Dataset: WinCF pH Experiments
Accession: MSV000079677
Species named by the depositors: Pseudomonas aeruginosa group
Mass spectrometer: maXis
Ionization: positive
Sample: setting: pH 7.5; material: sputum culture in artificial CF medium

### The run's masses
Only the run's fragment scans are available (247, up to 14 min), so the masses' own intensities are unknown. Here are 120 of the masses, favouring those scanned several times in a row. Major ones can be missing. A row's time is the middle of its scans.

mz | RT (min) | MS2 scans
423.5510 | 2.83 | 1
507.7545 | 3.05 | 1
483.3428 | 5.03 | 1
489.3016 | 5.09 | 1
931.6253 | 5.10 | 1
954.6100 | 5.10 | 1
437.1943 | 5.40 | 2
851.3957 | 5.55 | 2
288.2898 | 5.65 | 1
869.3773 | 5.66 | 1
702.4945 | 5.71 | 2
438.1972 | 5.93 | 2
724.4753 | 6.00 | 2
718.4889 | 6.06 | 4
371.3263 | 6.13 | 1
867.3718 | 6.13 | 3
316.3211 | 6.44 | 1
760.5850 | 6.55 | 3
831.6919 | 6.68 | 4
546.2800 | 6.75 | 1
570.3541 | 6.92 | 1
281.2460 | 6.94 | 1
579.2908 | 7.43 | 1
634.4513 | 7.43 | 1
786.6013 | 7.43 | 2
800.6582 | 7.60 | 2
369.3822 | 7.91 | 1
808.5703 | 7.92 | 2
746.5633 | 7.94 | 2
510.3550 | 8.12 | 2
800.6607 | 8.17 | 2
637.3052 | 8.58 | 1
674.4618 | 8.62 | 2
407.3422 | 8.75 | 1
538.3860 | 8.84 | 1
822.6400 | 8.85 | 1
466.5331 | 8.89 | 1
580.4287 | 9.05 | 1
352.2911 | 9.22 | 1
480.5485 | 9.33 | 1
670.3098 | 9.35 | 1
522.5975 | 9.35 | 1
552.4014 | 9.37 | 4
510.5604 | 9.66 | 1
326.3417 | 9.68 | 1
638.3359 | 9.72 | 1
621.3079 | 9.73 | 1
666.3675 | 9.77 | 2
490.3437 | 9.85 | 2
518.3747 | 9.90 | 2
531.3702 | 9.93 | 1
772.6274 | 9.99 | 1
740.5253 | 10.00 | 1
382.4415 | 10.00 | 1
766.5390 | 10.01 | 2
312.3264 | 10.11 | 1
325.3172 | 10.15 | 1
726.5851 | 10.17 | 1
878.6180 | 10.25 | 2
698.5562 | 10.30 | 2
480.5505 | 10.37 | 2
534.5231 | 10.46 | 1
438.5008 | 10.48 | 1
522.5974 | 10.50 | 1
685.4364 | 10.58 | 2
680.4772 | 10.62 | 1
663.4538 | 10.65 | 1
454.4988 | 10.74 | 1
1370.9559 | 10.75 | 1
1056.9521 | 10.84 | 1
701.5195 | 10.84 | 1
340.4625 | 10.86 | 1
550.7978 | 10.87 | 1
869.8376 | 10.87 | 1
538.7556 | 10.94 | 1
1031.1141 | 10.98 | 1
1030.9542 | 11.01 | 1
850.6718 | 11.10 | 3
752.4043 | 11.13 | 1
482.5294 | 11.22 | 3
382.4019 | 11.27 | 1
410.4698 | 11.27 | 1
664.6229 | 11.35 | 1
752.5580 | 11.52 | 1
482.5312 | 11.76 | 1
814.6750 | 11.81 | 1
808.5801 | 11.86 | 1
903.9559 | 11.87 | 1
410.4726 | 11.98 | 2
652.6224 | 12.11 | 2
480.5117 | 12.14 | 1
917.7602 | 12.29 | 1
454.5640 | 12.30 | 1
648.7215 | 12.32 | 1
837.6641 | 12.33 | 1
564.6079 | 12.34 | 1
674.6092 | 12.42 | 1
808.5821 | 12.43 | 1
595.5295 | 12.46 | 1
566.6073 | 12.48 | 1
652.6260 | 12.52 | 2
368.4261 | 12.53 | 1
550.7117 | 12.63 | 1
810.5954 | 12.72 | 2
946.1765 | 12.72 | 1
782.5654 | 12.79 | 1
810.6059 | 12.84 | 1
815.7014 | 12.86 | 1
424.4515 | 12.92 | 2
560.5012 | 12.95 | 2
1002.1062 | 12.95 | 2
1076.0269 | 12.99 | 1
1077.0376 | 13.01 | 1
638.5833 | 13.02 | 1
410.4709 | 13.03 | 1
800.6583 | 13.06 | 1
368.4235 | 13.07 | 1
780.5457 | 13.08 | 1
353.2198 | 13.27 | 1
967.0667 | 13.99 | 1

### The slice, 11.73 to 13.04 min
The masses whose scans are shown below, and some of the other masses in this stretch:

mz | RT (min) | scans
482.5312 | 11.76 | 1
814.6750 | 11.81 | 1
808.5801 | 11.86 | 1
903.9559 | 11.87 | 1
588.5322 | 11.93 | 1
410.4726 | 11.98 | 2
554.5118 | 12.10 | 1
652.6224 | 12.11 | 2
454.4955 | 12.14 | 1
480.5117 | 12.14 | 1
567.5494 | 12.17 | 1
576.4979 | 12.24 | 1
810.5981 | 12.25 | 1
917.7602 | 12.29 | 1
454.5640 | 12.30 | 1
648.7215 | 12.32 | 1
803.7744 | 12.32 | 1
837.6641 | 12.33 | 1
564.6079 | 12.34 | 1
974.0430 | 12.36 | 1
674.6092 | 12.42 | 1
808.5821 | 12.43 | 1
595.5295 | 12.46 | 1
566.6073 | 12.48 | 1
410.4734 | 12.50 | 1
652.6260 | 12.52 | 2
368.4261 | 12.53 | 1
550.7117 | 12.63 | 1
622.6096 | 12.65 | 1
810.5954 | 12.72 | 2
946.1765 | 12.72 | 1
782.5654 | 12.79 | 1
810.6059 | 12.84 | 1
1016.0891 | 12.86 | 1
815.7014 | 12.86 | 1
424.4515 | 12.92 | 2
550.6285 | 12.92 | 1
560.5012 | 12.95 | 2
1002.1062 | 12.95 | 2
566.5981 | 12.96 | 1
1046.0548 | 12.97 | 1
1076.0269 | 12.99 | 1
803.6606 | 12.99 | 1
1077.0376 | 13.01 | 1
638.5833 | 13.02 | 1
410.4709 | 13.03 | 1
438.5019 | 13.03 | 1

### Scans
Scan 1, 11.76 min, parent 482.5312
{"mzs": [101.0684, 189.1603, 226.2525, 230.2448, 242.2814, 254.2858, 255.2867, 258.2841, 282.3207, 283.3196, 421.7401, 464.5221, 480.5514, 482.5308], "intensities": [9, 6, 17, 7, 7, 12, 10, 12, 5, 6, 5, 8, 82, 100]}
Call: Unknown.

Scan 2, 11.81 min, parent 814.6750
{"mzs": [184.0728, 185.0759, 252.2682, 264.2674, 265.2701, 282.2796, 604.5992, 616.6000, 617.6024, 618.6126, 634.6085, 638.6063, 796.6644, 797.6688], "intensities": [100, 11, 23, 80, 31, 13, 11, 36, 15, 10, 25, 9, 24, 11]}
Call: Precursor loses H2O to 796.6644, C6H12O6 to 634.6085.

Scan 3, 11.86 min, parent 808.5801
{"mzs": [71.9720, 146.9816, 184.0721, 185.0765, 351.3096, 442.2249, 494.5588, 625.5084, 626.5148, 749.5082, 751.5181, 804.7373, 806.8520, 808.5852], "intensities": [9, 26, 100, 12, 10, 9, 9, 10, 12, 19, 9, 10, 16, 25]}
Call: Tentative composition C44H84NNaO8P+. A better scan would help confirm this.
Fragment ions:
- 146.9816 = C2H5NaO4P+
- 749.5082 = C41H75NaO8P+
- 808.5852 = C44H84NNaO8P+ (precursor)

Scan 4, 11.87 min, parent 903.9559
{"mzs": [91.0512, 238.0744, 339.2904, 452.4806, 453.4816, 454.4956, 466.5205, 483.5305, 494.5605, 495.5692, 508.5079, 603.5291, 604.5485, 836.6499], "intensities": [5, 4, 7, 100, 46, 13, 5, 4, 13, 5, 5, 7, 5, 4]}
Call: Tentative composition C60H123N2O2+. This ion alone may not settle the call.
Fragment ions:
- 452.4806 = C30H62NO+
- 454.4956 = C30H64NO+
- 508.5079 = C33H66NO2+

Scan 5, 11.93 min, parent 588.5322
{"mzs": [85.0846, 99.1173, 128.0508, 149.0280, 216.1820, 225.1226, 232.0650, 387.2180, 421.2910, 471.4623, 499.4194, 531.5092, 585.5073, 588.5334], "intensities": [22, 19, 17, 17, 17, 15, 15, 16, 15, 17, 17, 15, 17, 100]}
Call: Tentative composition C36H71NNaO3+. This ion alone may not settle the call. Some main peaks are unassigned, so the spectrum may be mixed.

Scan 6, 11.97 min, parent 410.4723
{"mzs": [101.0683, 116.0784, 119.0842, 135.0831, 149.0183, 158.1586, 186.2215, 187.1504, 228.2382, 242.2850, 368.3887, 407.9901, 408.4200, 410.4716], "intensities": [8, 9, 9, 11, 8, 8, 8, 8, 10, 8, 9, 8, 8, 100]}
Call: Tentative composition C28H60N+.

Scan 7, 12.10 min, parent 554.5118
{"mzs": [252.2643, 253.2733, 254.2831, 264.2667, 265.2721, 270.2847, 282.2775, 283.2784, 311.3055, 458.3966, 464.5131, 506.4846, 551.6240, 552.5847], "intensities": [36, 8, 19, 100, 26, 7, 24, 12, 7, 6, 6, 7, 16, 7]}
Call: Probably Cer 34:1;O3, C34H67NO4, as [M+H]+.
Fragment ions:
- 254.2831 = C17H36N+
- 264.2667 = C18H34N+
- 282.2775 = C18H36NO+

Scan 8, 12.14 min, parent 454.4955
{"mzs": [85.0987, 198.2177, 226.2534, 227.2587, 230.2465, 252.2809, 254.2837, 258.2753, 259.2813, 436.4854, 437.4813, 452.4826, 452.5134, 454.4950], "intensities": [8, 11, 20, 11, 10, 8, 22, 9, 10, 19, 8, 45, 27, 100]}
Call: Tentative composition C30H64NO+. A better scan would help confirm this.

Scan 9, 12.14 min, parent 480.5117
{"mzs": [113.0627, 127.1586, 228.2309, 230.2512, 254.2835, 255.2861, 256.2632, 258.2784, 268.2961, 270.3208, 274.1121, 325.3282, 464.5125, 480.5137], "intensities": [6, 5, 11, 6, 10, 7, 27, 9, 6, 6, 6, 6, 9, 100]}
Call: Tentative composition C32H66NO+. A better scan would help confirm this.

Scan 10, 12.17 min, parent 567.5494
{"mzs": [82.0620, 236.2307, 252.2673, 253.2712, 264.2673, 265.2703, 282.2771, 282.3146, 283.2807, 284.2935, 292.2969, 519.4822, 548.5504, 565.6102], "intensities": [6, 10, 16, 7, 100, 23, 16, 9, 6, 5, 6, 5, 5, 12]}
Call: Formula candidates: C35H71N2O3+, score 0.11.

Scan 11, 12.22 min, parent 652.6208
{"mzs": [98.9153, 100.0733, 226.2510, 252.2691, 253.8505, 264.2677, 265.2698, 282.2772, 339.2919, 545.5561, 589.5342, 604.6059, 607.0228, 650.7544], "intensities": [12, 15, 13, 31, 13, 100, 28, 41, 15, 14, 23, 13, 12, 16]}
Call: A weak lead: Cer 41:1;O3, C41H81NO4, [M+H]+.

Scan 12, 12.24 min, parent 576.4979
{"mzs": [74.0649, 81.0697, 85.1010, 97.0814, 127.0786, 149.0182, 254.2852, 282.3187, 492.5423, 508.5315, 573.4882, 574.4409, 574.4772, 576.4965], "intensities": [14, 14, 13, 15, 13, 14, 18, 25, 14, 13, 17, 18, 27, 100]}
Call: Tentative composition C34H67NNaO4+. This ion alone may not settle the call.

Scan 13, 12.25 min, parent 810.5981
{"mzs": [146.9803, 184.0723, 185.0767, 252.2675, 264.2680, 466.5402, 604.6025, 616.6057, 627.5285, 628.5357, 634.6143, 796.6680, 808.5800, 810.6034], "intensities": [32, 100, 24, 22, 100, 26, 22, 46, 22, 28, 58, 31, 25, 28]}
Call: Probably PC 38:4, C46H84NO8P, as [M+H]+.
Fragment ions:
- 184.0723 = C5H15NO4P+
- 252.2675 = C17H34N+
- 264.2680 = C18H34N+
- 604.6025 = C40H78NO2+
- 634.6143 = C41H80NO3+
- 810.6034 = C46H85NO8P+ (precursor)

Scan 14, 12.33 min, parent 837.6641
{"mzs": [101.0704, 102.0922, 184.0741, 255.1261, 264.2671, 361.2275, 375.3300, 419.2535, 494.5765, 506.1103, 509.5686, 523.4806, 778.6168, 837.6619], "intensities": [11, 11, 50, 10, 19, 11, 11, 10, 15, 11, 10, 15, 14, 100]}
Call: Fragments with one fitting formula: 102.0922 C5H12NO+, 101.0704 C4H9N2O+.

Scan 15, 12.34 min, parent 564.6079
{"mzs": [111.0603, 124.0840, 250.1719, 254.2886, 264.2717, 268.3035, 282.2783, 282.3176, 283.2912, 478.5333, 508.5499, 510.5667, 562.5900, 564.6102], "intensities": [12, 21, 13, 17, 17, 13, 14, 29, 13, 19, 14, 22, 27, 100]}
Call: Tentative composition C38H78NO+. Some main peaks are unassigned, so the spectrum may be mixed.

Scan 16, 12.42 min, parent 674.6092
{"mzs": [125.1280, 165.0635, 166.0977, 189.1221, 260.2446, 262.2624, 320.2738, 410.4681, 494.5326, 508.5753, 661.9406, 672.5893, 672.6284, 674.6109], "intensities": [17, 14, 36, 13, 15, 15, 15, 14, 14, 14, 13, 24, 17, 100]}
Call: Tentative composition C43H80NO4+.

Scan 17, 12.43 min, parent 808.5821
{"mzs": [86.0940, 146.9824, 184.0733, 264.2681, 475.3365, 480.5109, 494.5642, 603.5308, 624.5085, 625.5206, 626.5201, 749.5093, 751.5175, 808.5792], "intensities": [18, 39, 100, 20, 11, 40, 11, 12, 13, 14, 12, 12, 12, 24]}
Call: Likely formula C46H82NO8P ([M+H]+, ion C46H83NO8P+). Likely class: Glycerophospholipids.
Fragment ions:
- 184.0733 = C5H15NO4P+
- 264.2681 = C18H34N+
- 480.5109 = C32H66NO+
- 494.5642 = C34H72N+
- 603.5308 = C39H71O4+
- 624.5085 = C37H71NO4P+
- 625.5206 = C41H69O4+
- 749.5093 = C43H74O8P+
- 751.5175 = C42H74NO8P+•
- 808.5792 = C46H83NO8P+ (precursor)

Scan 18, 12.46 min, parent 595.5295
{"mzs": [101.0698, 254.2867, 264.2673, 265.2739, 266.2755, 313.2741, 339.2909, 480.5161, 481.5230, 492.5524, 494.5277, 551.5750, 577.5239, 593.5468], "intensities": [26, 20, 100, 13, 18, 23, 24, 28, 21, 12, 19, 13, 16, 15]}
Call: Tentative composition C37H71O5+. Some main peaks are unassigned, so the spectrum may be mixed.

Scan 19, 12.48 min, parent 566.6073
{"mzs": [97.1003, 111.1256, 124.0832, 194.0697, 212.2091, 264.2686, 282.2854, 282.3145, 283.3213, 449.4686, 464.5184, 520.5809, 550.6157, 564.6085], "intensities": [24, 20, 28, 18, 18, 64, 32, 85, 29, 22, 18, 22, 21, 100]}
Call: Fragments with one fitting formula: 97.1003 C7H13+.

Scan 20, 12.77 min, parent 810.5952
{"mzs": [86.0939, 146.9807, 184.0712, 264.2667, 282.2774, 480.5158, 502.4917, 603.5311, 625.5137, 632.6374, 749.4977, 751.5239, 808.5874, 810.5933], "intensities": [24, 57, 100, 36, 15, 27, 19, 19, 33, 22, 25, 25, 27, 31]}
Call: Tentative composition C44H86NNaO8P+. This ion alone may not settle the call.
Fragment ions:
- 146.9807 = C2H5NaO4P+
- 282.2774 = C18H36NO+
- 480.5158 = C32H66NO+
- 751.5239 = C41H77NaO8P+
- 810.5933 = C44H86NNaO8P+ (precursor)

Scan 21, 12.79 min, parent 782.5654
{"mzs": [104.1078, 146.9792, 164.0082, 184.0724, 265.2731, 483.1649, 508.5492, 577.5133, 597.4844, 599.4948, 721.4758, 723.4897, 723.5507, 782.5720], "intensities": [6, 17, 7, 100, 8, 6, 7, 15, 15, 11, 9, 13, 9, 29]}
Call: Likely formula C44H80NO8P ([M+H]+, ion C44H81NO8P+). Likely class: Glycerophospholipids.
Fragment ions:
- 104.1078 = C5H14NO+
- 184.0724 = C5H15NO4P+
- 782.5720 = C44H81NO8P+ (precursor)

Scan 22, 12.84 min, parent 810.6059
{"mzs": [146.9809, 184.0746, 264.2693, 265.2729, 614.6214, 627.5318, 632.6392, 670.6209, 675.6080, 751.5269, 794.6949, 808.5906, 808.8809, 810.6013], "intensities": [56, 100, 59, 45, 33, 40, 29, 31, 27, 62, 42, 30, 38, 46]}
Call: Tentative composition C46H85NO8P+. A better scan would help confirm this.
Fragment ions:
- 264.2693 = C18H34N+
- 614.6214 = C42H80NO+
- 627.5318 = C41H71O4+
- 751.5269 = C43H76O8P+
- 810.6013 = C46H85NO8P+ (precursor)

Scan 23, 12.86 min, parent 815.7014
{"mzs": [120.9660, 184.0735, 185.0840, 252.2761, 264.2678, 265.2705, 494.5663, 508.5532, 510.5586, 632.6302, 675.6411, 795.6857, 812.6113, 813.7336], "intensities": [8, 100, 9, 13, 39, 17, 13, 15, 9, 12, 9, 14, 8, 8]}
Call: Probably SM 42:1;O2, C47H95N2O6P, as [M+H]+.
Fragment ions:
- 184.0735 = C5H15NO4P+
- 264.2678 = C18H34N+
- 494.5663 = C34H72N+
- 510.5586 = C34H72NO+
- 632.6302 = C42H82NO2+

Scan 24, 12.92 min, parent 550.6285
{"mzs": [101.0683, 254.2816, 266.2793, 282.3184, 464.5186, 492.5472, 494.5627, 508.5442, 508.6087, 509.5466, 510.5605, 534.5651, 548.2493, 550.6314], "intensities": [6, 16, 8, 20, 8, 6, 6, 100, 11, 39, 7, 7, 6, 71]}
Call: Tentative composition C38H80N+. Some main peaks are unassigned, so the spectrum may be mixed.

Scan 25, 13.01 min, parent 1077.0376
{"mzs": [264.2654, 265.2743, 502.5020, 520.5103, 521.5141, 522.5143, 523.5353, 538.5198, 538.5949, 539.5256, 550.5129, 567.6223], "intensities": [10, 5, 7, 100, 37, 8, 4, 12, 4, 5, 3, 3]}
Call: Composition C68H135N2O6+; not identified further. What was isolated is the M+1 isotope of that ion.

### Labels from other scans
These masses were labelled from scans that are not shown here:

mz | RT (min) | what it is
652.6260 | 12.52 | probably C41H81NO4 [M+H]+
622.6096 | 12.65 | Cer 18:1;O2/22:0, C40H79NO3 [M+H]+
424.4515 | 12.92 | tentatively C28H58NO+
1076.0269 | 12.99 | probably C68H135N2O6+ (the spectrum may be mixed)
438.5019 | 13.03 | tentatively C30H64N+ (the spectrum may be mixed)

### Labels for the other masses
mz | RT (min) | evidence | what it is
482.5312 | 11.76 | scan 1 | unknown
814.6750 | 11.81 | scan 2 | unknown
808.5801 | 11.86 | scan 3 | tentatively C44H84NNaO8P+
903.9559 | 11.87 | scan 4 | tentatively C60H123N2O2+
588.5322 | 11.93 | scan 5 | tentatively C36H71NNaO3+ (the spectrum may be mixed)
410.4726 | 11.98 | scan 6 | tentatively C28H60N+
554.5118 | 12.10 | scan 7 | likely Cer 34:1;O3, C34H67NO4 [M+H]+
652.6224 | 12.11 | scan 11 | tentatively Cer 41:1;O3, C41H81NO4 [M+H]+
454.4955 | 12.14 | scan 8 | tentatively C30H64NO+
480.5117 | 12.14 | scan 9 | tentatively C32H66NO+
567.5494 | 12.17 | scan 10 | unknown
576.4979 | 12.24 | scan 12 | tentatively C34H67NNaO4+
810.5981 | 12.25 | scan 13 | likely PC 38:4, C46H84NO8P [M+H]+
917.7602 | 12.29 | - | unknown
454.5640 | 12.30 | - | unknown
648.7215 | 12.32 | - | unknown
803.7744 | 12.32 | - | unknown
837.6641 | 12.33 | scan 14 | unknown
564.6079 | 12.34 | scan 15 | tentatively C38H78NO+ (the spectrum may be mixed)
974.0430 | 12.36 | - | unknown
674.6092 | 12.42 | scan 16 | tentatively C43H80NO4+
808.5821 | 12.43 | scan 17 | probably C46H82NO8P [M+H]+
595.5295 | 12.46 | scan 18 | tentatively C37H71O5+ (the spectrum may be mixed)
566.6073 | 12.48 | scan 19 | unknown
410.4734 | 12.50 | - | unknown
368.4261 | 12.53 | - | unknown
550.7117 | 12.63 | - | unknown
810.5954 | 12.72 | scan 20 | tentatively C44H86NNaO8P+
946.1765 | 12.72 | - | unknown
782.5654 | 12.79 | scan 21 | probably C44H80NO8P [M+H]+
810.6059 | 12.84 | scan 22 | tentatively C46H85NO8P+
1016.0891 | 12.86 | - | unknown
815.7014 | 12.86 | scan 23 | likely SM 42:1;O2, C47H95N2O6P [M+H]+
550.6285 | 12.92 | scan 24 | tentatively C38H80N+ (the spectrum may be mixed)
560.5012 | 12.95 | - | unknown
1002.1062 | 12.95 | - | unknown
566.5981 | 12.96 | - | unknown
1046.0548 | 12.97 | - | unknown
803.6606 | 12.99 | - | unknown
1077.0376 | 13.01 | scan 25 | perhaps an isotope peak of C68H135N2O6+
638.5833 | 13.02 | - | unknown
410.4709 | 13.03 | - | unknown